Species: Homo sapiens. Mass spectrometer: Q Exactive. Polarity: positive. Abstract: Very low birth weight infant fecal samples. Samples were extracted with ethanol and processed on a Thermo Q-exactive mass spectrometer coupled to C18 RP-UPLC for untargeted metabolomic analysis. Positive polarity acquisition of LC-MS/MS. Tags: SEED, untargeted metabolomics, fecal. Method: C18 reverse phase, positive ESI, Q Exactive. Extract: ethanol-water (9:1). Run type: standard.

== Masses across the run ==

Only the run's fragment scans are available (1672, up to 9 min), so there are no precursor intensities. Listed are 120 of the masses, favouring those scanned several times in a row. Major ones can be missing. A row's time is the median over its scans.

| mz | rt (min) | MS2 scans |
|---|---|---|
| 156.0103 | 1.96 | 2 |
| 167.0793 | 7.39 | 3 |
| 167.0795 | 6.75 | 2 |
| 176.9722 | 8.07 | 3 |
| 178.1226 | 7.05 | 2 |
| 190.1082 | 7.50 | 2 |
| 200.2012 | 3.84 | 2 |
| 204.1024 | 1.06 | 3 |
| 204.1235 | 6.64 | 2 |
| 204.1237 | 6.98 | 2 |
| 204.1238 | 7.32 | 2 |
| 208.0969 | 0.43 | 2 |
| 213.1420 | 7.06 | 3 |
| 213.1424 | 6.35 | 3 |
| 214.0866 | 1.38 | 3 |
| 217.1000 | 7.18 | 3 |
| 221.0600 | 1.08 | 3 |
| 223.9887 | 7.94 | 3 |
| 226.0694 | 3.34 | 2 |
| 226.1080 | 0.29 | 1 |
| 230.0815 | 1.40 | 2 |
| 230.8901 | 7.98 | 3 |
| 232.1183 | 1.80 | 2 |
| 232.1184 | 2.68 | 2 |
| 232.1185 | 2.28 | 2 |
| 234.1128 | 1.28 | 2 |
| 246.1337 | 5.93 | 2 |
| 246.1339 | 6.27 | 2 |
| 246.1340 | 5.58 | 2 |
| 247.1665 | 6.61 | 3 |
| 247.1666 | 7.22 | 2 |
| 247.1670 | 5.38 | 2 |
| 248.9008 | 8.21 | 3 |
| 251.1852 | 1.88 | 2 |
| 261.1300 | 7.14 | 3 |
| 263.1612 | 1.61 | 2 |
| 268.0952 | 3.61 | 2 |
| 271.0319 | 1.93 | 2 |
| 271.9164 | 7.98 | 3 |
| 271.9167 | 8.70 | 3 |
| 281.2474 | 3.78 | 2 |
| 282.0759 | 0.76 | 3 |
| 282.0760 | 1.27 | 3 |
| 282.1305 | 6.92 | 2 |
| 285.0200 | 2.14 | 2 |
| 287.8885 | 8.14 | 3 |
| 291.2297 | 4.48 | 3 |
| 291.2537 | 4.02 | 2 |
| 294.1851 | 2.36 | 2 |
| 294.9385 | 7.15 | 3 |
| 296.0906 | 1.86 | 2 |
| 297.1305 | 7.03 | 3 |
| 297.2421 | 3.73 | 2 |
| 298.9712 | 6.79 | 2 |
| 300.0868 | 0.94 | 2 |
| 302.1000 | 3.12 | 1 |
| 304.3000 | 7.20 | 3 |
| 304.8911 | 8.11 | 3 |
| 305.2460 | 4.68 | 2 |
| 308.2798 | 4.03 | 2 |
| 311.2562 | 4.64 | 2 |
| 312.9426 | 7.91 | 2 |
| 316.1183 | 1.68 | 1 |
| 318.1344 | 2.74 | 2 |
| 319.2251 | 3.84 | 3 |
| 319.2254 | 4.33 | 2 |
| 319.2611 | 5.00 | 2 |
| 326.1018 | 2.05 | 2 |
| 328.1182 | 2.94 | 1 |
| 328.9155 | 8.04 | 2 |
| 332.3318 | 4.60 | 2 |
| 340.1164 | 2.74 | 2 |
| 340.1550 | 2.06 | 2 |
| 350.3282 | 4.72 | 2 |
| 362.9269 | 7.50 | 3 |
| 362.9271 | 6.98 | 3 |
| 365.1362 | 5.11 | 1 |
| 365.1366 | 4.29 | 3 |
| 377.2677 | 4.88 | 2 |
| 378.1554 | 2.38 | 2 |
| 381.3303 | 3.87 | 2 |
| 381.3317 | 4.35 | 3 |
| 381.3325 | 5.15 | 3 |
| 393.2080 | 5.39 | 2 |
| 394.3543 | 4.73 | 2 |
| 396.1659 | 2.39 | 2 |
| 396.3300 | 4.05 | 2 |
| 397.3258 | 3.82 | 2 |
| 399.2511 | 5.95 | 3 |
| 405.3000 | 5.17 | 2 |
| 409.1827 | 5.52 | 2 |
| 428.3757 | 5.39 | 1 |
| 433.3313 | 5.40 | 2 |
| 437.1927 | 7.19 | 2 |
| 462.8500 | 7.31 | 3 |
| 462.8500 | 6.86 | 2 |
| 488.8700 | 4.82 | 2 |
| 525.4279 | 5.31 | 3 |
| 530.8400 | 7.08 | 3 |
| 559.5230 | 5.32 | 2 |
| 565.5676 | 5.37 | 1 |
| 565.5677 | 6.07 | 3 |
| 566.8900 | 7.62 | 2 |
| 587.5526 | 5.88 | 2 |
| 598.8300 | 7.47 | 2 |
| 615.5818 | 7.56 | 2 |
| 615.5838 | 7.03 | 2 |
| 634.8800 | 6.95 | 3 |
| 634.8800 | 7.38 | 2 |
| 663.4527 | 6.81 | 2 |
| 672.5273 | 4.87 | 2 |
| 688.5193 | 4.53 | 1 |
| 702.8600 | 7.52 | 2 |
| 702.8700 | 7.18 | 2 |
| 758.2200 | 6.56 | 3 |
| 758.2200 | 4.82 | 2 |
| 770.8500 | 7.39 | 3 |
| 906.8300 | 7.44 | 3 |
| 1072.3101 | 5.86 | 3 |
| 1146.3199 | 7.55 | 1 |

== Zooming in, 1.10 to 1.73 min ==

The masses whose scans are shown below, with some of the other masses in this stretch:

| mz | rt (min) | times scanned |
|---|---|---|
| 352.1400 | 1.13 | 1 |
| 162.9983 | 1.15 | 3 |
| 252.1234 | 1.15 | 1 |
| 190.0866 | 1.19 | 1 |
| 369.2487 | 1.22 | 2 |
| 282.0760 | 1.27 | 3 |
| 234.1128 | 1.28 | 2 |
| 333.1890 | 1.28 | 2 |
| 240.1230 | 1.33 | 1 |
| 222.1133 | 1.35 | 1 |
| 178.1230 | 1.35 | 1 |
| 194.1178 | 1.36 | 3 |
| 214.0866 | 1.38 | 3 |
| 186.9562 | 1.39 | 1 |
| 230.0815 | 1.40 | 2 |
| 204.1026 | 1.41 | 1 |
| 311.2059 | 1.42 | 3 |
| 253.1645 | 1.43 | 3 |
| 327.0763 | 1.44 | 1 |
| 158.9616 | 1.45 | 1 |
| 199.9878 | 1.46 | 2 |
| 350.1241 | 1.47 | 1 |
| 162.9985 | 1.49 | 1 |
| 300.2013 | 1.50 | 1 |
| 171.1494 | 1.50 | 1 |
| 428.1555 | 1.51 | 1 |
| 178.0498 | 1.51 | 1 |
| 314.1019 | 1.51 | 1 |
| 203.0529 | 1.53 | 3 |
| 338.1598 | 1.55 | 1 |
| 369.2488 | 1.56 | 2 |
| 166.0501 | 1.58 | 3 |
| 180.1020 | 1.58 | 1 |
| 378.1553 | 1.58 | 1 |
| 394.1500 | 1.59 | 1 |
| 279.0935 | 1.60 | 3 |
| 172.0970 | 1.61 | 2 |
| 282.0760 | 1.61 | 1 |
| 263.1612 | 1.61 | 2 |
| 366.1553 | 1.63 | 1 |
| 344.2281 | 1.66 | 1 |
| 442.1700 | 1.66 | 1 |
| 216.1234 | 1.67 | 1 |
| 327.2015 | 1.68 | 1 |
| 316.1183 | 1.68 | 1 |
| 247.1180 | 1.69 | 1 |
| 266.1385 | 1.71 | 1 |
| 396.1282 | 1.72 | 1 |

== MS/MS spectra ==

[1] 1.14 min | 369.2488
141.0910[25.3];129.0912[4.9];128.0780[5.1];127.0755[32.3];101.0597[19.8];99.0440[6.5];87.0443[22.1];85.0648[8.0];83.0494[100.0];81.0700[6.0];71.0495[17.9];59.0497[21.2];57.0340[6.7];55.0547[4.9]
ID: Tentative composition C17H37O8+.
Fragment ions: 55.0547: C4H7+; 57.0340: C3H5O+; 59.0497: C3H7O+; 71.0495: C4H7O+; 81.0700: C6H9+; 83.0494: C5H7O+; 85.0648: C5H9O+; 87.0443: C4H7O2+; 99.0440: C5H7O2+; 101.0597: C5H9O2+; 127.0755: C7H11O2+; 129.0912: C7H13O2+; 141.0910: C8H13O2+
Ranked candidates for C17H36O8 [M+H]+: 13% OCCCOCC(COCCCO)(COCCCO)COCCCO; 13% pentaerythritol propoxylate (5/4 PO/OH), CC(O)COCC(COCC(C)O)(COCC(C)O)COCC(C)O; 74% other

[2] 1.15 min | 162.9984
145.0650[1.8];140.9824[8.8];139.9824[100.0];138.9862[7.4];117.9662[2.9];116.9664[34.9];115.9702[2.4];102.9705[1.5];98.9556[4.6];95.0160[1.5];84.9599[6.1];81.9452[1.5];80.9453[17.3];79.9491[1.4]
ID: Likely inorganic or metal-containing ion.

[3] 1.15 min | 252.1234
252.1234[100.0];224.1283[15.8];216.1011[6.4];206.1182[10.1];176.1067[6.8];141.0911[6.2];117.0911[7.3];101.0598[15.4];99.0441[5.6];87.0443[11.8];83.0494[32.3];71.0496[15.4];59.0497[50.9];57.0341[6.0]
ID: C13H18NO4+; most likely C13H17NO4 as [M+H]+. No structure assigned.
Fragment ions: 57.0341: C3H5O+ (loss of C10H13NO3); 59.0497: C3H7O+ (loss of C10H11NO3); 71.0496: C4H7O+ (loss of C9H11NO3); 83.0494: C5H7O+ (loss of C8H11NO3); 87.0443: C4H7O2+ (loss of C9H11NO2); 99.0441: C5H7O2+ (loss of C8H11NO2); 101.0598: C5H9O2+ (loss of C8H9NO2); 117.0911: C6H13O2+ (loss of C7H5NO2); 141.0911: C8H13O2+ (loss of C5H5NO2); 176.1067: C11H14NO+ (loss of C2H4O3); 206.1182: C12H16NO2+ (loss of CH2O2); 216.1011: C13H14NO2+ (loss of 2 H2O); 224.1283: C12H18NO3+ (loss of CO); 252.1234: C13H18NO4+ (precursor)

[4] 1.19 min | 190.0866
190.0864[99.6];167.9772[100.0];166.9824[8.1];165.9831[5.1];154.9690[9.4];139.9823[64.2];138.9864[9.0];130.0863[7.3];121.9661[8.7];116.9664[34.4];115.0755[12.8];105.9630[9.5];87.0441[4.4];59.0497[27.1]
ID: Likely inorganic or metal-containing ion.

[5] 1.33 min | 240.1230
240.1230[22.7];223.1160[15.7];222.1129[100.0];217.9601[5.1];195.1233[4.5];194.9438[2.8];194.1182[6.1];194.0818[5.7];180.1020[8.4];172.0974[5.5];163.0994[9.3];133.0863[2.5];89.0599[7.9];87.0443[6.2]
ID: C12H18NO4+; most likely C12H17NO4 as [M+H]+. No structure assigned.
Fragment ions: 87.0443: C4H7O2+ (loss of C8H11NO2); 89.0599: C4H9O2+ (loss of C8H9NO2); 172.0974: C8H14NO3+ (loss of C4H4O); 180.1020: C10H14NO2+ (loss of C2H4O2); 194.0818: C10H12NO3+ (loss of C2H6O); 194.1182: C11H16NO2+ (loss of CH2O2); 222.1129: C12H16NO3+ (loss of H2O); 240.1230: C12H18NO4+ (precursor)

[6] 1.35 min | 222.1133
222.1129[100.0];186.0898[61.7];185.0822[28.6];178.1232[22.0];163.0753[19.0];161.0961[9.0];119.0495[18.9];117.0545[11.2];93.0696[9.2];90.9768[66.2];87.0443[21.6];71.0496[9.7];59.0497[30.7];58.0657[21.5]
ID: The ion is C12H16NO3+.
Fragment ions: 58.0657: C3H8N+ (loss of C9H8O3); 59.0497: C3H7O+ (loss of C9H9NO2); 71.0496: C4H7O+ (loss of C8H9NO2); 87.0443: C4H7O2+ (loss of C8H9NO); 93.0696: C7H9+ (loss of C5H7NO3); 117.0545: C5H9O3+ (loss of C7H7N); 119.0495: C8H7O+ (loss of C4H9NO2); 161.0961: C11H13O+ (loss of CH3NO2); 163.0753: C10H11O2+ (loss of C2H5NO); 178.1232: C11H16NO+ (loss of CO2); 222.1129: C12H16NO3+ (precursor)

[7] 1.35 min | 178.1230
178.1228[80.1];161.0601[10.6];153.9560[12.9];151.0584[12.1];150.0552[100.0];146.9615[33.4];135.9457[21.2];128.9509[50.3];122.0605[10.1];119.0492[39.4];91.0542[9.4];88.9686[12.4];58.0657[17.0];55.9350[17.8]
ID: C11H16NO+; most likely C11H15NO as [M+H]+. No structure assigned. Some main peaks are unassigned, so the spectrum may be mixed.

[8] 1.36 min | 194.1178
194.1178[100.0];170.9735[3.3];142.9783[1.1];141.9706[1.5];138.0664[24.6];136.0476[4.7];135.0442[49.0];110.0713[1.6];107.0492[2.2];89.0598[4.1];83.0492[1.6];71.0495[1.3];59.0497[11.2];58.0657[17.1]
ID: The ion is C11H16NO2+.
Fragment ions: 58.0657: C3H8N+ (loss of C8H8O2); 59.0497: C3H7O+ (loss of C8H9NO); 107.0492: C7H7O+ (loss of C4H9NO); 135.0442: C8H7O2+ (loss of C3H9N); 194.1178: C11H16NO2+ (precursor)

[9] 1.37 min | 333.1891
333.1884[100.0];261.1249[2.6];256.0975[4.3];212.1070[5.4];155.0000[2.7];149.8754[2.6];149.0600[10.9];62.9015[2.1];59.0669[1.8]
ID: Tentative composition C14H30NaO7+. This ion alone may not settle the call.

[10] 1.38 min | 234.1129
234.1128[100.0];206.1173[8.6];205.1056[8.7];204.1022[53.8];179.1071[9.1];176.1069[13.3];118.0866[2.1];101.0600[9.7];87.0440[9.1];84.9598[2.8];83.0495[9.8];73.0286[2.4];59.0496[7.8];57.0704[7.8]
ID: The ion is C13H16NO3+.
Fragment ions: 57.0704: C4H9+ (loss of C9H7NO3); 59.0496: C3H7O+ (loss of C10H9NO2); 73.0286: C3H5O2+ (loss of C10H11NO); 83.0495: C5H7O+ (loss of C8H9NO2); 87.0440: C4H7O2+ (loss of C9H9NO); 101.0600: C5H9O2+ (loss of C8H7NO); 176.1069: C11H14NO+ (loss of C2H2O2); 179.1071: C11H15O2+ (loss of C2HNO); 204.1022: C12H14NO2+ (loss of CH2O); 206.1173: C12H16NO2+ (loss of CO); 234.1128: C13H16NO3+ (precursor)

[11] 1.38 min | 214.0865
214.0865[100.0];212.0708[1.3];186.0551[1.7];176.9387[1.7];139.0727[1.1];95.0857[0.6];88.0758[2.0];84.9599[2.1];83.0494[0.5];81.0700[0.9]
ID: Tentative composition C13H12NO2+.

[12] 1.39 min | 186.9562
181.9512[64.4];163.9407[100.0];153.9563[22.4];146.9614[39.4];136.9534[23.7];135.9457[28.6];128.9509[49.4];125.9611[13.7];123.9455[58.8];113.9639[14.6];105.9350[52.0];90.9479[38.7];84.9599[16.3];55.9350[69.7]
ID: Likely inorganic or metal-containing ion.

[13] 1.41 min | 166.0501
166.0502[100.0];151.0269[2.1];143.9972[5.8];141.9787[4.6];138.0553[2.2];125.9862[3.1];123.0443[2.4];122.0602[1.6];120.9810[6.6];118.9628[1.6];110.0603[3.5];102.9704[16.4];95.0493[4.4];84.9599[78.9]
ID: Likely calcium adduct ion: CaC2H12N3O3+.

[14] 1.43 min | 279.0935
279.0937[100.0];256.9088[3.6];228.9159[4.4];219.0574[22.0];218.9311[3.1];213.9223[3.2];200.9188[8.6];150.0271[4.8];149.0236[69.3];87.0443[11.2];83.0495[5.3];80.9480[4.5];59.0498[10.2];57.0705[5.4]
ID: The ion is C18H16OP+. A better scan would help confirm this.

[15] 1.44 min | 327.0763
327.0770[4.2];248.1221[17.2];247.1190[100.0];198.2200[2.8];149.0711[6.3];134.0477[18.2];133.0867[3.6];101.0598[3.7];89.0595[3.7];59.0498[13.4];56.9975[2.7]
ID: Tentative composition C12H15N4O5S+.
Fragment ions: 59.0498: C3H7O+; 134.0477: C7H6N2O+•; 149.0711: C8H9N2O+ (loss of C4H6N2O4S); 247.1190: C12H15N4O2+ (loss of SO3); 327.0770: C12H15N4O5S+ (precursor)

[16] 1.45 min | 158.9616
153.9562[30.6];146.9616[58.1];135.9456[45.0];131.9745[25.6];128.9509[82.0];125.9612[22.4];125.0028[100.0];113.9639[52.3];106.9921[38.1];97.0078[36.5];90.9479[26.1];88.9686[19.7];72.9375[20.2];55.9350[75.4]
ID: Likely salt cluster ion.

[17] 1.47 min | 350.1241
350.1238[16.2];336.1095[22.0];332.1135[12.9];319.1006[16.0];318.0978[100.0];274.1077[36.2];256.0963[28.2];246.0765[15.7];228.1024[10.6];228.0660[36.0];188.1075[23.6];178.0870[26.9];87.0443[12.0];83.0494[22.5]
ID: C17H20NO7+; most likely C17H19NO7 as [M+H]+. No structure assigned.
Fragment ions: 83.0494: C5H7O+; 87.0443: C4H7O2+; 178.0870: C10H12NO2+ (loss of C7H8O5); 188.1075: C12H14NO+ (loss of C5H6O6); 228.0660: C13H10NO3+ (loss of C4H10O4); 228.1024: C14H14NO2+ (loss of C3H6O5); 246.0765: C13H12NO4+ (loss of C4H8O3); 256.0963: C15H14NO3+ (loss of C2H6O4); 274.1077: C15H16NO4+ (loss of C2H4O3); 318.0978: C16H16NO6+ (loss of CH4O); 332.1135: C17H18NO6+ (loss of H2O); 336.1095: C16H18NO7+ (loss of CH2); 350.1238: C17H20NO7+ (precursor)

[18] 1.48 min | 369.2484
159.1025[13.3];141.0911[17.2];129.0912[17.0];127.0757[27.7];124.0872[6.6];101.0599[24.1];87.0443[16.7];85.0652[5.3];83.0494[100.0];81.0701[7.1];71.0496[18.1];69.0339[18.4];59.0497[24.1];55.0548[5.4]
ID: Tentative composition C17H37O8+.
Fragment ions: 55.0548: C4H7+; 59.0497: C3H7O+; 69.0339: C4H5O+; 71.0496: C4H7O+; 81.0701: C6H9+; 83.0494: C5H7O+; 85.0652: C5H9O+; 87.0443: C4H7O2+; 101.0599: C5H9O2+; 127.0757: C7H11O2+; 129.0912: C7H13O2+; 141.0911: C8H13O2+; 159.1025: C8H15O3+
Ranked candidates for C17H36O8 [M+H]+: 14% OCCCOCC(COCCCO)(COCCCO)COCCCO; 14% pentaerythritol propoxylate (5/4 PO/OH), CC(O)COCC(COCC(C)O)(COCC(C)O)COCC(C)O; 72% other

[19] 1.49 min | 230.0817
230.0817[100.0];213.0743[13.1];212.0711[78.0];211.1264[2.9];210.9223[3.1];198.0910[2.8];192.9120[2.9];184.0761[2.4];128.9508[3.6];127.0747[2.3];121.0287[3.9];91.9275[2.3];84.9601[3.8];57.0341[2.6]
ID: C13H12NO3+; most likely C13H11NO3 as [M+H]+. No structure assigned.
Fragment ions: 121.0287: C7H5O2+ (loss of C6H7NO); 212.0711: C13H10NO2+ (loss of H2O); 230.0817: C13H12NO3+ (precursor)

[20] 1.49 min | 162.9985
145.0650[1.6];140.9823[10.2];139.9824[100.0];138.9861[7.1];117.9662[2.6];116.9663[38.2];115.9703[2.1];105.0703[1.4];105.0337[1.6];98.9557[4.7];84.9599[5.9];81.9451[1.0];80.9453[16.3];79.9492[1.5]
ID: Likely inorganic or metal-containing ion.

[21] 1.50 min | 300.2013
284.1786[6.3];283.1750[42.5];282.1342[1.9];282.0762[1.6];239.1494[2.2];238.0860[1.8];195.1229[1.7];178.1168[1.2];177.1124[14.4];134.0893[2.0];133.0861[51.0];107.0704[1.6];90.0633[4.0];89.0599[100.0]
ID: C12H26O7, seen as [M+NH4]+; assigned to Hexaethylene glycol, OCCOCCOCCOCCOCCOCCO. Likely class: Organooxygen compounds.
Fragment ions: 89.0599: C4H9O2+ from *CCOCCO; 133.0861: C6H13O3+ from *CCOCCOCCO; 283.1750: C12H27O7+ (loss of NH3)
Ranked candidates for C12H26O7 [M+NH4]+: 94% Hexaethylene glycol, OCCOCCOCCOCCOCCOCCO; 6% other

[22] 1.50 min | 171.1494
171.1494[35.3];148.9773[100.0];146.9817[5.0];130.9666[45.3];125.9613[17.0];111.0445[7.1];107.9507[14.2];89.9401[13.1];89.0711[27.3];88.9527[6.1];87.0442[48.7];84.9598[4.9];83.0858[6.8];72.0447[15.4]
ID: Tentative composition C9H19N2O+. Some main peaks are unassigned, so the spectrum may be mixed.

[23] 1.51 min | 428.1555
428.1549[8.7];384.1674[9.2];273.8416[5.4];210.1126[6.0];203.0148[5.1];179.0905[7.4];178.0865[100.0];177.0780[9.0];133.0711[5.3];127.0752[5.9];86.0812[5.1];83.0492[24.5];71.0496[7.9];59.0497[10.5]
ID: Tentative composition C19H26NO10+.
Fragment ions: 59.0497: C3H7O+; 71.0496: C4H7O+; 83.0492: C5H7O+; 127.0752: C7H11O2+; 178.0865: C10H12NO2+; 210.1126: C11H16NO3+; 384.1674: C18H26NO8+ (loss of CO2); 428.1549: C19H26NO10+ (precursor)

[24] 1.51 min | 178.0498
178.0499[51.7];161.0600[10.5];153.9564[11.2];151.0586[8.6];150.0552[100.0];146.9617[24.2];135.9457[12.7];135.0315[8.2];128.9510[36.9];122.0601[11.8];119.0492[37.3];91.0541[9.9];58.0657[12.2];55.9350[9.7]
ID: Tentative composition C9H8NO3+.
Fragment ions: 91.0541: C7H7+ (loss of C2HNO3); 119.0492: C8H7O+ (loss of CHNO2); 122.0601: C7H8NO+ (loss of C2O2); 150.0552: C8H8NO2+ (loss of CO); 178.0499: C9H8NO3+ (precursor)

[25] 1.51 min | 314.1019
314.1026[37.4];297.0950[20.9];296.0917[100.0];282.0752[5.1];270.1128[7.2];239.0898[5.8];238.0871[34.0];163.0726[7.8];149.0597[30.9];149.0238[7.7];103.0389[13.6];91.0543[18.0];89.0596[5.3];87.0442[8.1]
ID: C17H16NO5+; most likely C17H15NO5 as [M+H]+. No structure assigned.
Fragment ions: 87.0442: C4H7O2+; 91.0543: C7H7+; 103.0389: C4H7O3+; 149.0238: C8H5O3+ (loss of C9H11NO2); 149.0597: C9H9O2+ (loss of C8H7NO3); 238.0871: C15H12NO2+ (loss of C2H4O3); 270.1128: C16H16NO3+ (loss of CO2); 282.0752: C16H12NO4+ (loss of CH4O); 296.0917: C17H14NO4+ (loss of H2O); 314.1026: C17H16NO5+ (precursor)

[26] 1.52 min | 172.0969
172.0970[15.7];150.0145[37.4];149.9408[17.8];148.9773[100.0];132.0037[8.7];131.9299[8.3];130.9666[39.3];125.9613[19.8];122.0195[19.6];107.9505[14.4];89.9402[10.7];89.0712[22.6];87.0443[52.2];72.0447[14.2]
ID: C8H14NO3+; most likely C8H13NO3 as [M+H]+. No structure assigned. Some main peaks are unassigned, so the spectrum may be mixed.

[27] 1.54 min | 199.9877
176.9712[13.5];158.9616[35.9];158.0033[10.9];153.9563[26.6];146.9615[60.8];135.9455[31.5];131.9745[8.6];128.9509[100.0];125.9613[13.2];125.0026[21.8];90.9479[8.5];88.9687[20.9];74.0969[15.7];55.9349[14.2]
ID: Likely inorganic or metal-containing ion.

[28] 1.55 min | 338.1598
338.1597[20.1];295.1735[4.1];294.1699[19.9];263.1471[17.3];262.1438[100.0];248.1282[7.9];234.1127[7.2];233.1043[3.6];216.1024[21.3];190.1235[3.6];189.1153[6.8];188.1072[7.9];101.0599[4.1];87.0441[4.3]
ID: Tentative composition C17H24NO6+.
Fragment ions: 87.0441: C4H7O2+; 101.0599: C5H9O2+; 188.1072: C12H14NO+ (loss of C5H10O5); 216.1024: C13H14NO2+ (loss of C4H10O4); 234.1127: C13H16NO3+ (loss of C4H8O3); 248.1282: C14H18NO3+ (loss of C3H6O3); 262.1438: C15H20NO3+ (loss of C2H4O3); 294.1699: C16H24NO4+ (loss of CO2); 338.1597: C17H24NO6+ (precursor)

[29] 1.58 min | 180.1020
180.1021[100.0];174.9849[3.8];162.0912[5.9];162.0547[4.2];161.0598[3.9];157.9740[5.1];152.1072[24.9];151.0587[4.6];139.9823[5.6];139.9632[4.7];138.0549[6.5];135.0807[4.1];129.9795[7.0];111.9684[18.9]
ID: C10H14NO2+; most likely C10H13NO2 as [M+H]+. No structure assigned.

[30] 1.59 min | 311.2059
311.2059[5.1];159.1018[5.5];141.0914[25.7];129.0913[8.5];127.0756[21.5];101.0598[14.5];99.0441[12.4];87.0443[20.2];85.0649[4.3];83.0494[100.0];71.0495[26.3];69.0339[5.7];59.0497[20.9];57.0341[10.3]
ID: Tentative composition C14H31O7+.
Fragment ions: 57.0341: C3H5O+; 59.0497: C3H7O+; 69.0339: C4H5O+; 71.0495: C4H7O+; 83.0494: C5H7O+; 85.0649: C5H9O+; 87.0443: C4H7O2+; 99.0441: C5H7O2+; 101.0598: C5H9O2+; 127.0756: C7H11O2+; 129.0913: C7H13O2+; 141.0914: C8H13O2+; 159.1018: C8H15O3+; 311.2059: C14H31O7+ (precursor)
Ranked candidates for C14H30O7 [M+H]+: 15% CC(O)COCC(CO)(COCC(C)O)COCC(C)O; 85% other

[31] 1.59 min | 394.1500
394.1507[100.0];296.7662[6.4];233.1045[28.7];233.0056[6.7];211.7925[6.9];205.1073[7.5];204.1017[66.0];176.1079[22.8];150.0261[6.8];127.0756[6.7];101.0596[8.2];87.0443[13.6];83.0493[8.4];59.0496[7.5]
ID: Low-mass fragments fit 87.0443 C4H7O2+, 59.0496 C3H7O+.

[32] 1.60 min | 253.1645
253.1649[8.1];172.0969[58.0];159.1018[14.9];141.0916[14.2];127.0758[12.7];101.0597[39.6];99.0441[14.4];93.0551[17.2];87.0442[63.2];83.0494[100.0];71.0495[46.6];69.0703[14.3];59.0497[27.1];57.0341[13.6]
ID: C11H25O6+; most likely C11H24O6 as [M+H]+. No structure assigned.
Fragment ions: 57.0341: C3H5O+; 59.0497: C3H7O+ (loss of C8H18O5); 69.0703: C5H9+; 71.0495: C4H7O+; 83.0494: C5H7O+; 87.0442: C4H7O2+; 93.0551: C3H9O3+ (loss of C8H16O3); 99.0441: C5H7O2+; 101.0597: C5H9O2+; 127.0758: C7H11O2+; 141.0916: C8H13O2+; 159.1018: C8H15O3+; 253.1649: C11H25O6+ (precursor)
Ranked candidates for C11H24O6 [M+H]+: 15% CC(O)COCC(CO)(CO)COCC(C)O (in silico); 85% other

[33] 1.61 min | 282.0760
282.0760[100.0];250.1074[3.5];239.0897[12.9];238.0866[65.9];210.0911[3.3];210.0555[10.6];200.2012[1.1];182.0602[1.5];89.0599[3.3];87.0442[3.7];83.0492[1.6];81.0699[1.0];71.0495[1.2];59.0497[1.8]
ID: C16H12NO4+; most likely C16H11NO4 as [M+H]+. No structure assigned.
Fragment ions: 210.0555: C13H8NO2+ (loss of C3H4O2); 210.0911: C14H12NO+ (loss of C2O3); 238.0866: C15H12NO2+ (loss of CO2); 282.0760: C16H12NO4+ (precursor)

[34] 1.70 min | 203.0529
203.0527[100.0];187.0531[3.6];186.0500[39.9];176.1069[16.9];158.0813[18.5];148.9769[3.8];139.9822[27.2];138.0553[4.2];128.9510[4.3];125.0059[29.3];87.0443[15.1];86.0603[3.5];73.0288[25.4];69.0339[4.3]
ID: [M+H]+ of C12H10OS; probably Diphenylsulfoxide, [O-][S+](c1ccccc1)c1ccccc1 or a near isomer.

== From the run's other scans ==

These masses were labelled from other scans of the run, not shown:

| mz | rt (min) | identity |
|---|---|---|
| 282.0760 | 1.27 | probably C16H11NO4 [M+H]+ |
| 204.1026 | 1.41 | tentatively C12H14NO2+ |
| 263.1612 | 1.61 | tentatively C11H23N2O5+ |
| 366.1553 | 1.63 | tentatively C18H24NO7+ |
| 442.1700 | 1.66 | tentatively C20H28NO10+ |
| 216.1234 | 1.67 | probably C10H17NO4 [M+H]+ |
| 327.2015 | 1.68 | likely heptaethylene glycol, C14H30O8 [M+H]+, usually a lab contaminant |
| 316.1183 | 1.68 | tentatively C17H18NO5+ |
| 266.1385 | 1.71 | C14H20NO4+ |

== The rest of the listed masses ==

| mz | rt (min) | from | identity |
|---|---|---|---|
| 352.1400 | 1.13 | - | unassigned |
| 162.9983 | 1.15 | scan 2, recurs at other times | probably an inorganic or metal-containing ion (perhaps background, or a peak's tail) |
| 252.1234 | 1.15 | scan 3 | probably C13H17NO4 [M+H]+ |
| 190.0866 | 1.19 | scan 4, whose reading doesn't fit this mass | unassigned |
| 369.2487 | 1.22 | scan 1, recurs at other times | tentatively C17H37O8+ (perhaps background, or a peak's tail) |
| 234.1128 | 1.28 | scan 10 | C13H16NO3+ |
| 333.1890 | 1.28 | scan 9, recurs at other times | tentatively C14H30NaO7+ (perhaps background, or a peak's tail) |
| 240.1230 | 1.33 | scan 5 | probably C12H17NO4 [M+H]+ |
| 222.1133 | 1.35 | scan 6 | C12H16NO3+ |
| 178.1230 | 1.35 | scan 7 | probably C11H15NO [M+H]+ (the spectrum may be mixed) |
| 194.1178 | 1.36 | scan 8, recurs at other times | C11H16NO2+ (perhaps background, or a peak's tail) |
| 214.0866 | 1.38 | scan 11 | tentatively C13H12NO2+ |
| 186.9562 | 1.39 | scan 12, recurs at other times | probably an inorganic or metal-containing ion (perhaps background, or a peak's tail) |
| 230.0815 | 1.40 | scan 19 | probably C13H11NO3 [M+H]+ |
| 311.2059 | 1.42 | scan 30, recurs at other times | tentatively C14H31O7+ (perhaps background, or a peak's tail) |
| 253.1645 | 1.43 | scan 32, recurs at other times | probably C11H24O6 [M+H]+ (perhaps background, or a peak's tail) |
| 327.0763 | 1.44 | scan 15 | tentatively C12H15N4O5S+ |
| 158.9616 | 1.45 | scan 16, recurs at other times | probably a salt cluster ion (perhaps background, or a peak's tail) |
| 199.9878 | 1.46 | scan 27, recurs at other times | probably an inorganic or metal-containing ion (perhaps background, or a peak's tail) |
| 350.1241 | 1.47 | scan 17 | probably C17H19NO7 [M+H]+ |
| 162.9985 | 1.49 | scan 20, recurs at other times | probably an inorganic or metal-containing ion (perhaps background, or a peak's tail) |
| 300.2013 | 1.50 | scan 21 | Hexaethylene glycol, C12H26O7 [M+NH4]+, usually a lab contaminant |
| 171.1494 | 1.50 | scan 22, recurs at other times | tentatively C9H19N2O+ (the spectrum may be mixed) (perhaps background, or a peak's tail) |
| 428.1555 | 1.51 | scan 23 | tentatively C19H26NO10+ |
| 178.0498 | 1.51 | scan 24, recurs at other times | tentatively C9H8NO3+ (perhaps background, or a peak's tail) |
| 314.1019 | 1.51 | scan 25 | probably C17H15NO5 [M+H]+ |
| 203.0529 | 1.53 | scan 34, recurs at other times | likely Diphenylsulfoxide or an isomer, C12H10OS [M+H]+, usually a lab contaminant (perhaps background, or a peak's tail) |
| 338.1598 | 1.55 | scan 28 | tentatively C17H24NO6+ |
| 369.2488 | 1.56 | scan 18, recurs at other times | tentatively C17H37O8+ (perhaps background, or a peak's tail) |
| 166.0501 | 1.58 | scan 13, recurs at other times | probably a calcium adduct ion (perhaps background, or a peak's tail) |
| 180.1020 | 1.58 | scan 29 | probably C10H13NO2 [M+H]+ |
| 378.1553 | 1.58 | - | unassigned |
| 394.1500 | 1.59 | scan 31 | unassigned |
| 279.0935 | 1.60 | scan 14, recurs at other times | probably C18H16OP+ (perhaps background, or a peak's tail) |
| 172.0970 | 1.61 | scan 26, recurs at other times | probably C8H13NO3 [M+H]+ (the spectrum may be mixed) (perhaps background, or a peak's tail) |
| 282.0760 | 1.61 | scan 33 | probably C16H11NO4 [M+H]+ |
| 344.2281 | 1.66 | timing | probably [M+NH4]+ of the molecule that gives 327.2015 (likely heptaethylene glycol), usually a lab contaminant |
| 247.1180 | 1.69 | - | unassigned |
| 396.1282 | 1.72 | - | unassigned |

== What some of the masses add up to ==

- At 1.68 min, 2 masses probably come from one molecule, likely heptaethylene glycol (C14H30O8), usually a lab contaminant: 327.2015 [M+H]+ and 344.2281 [M+NH4]+.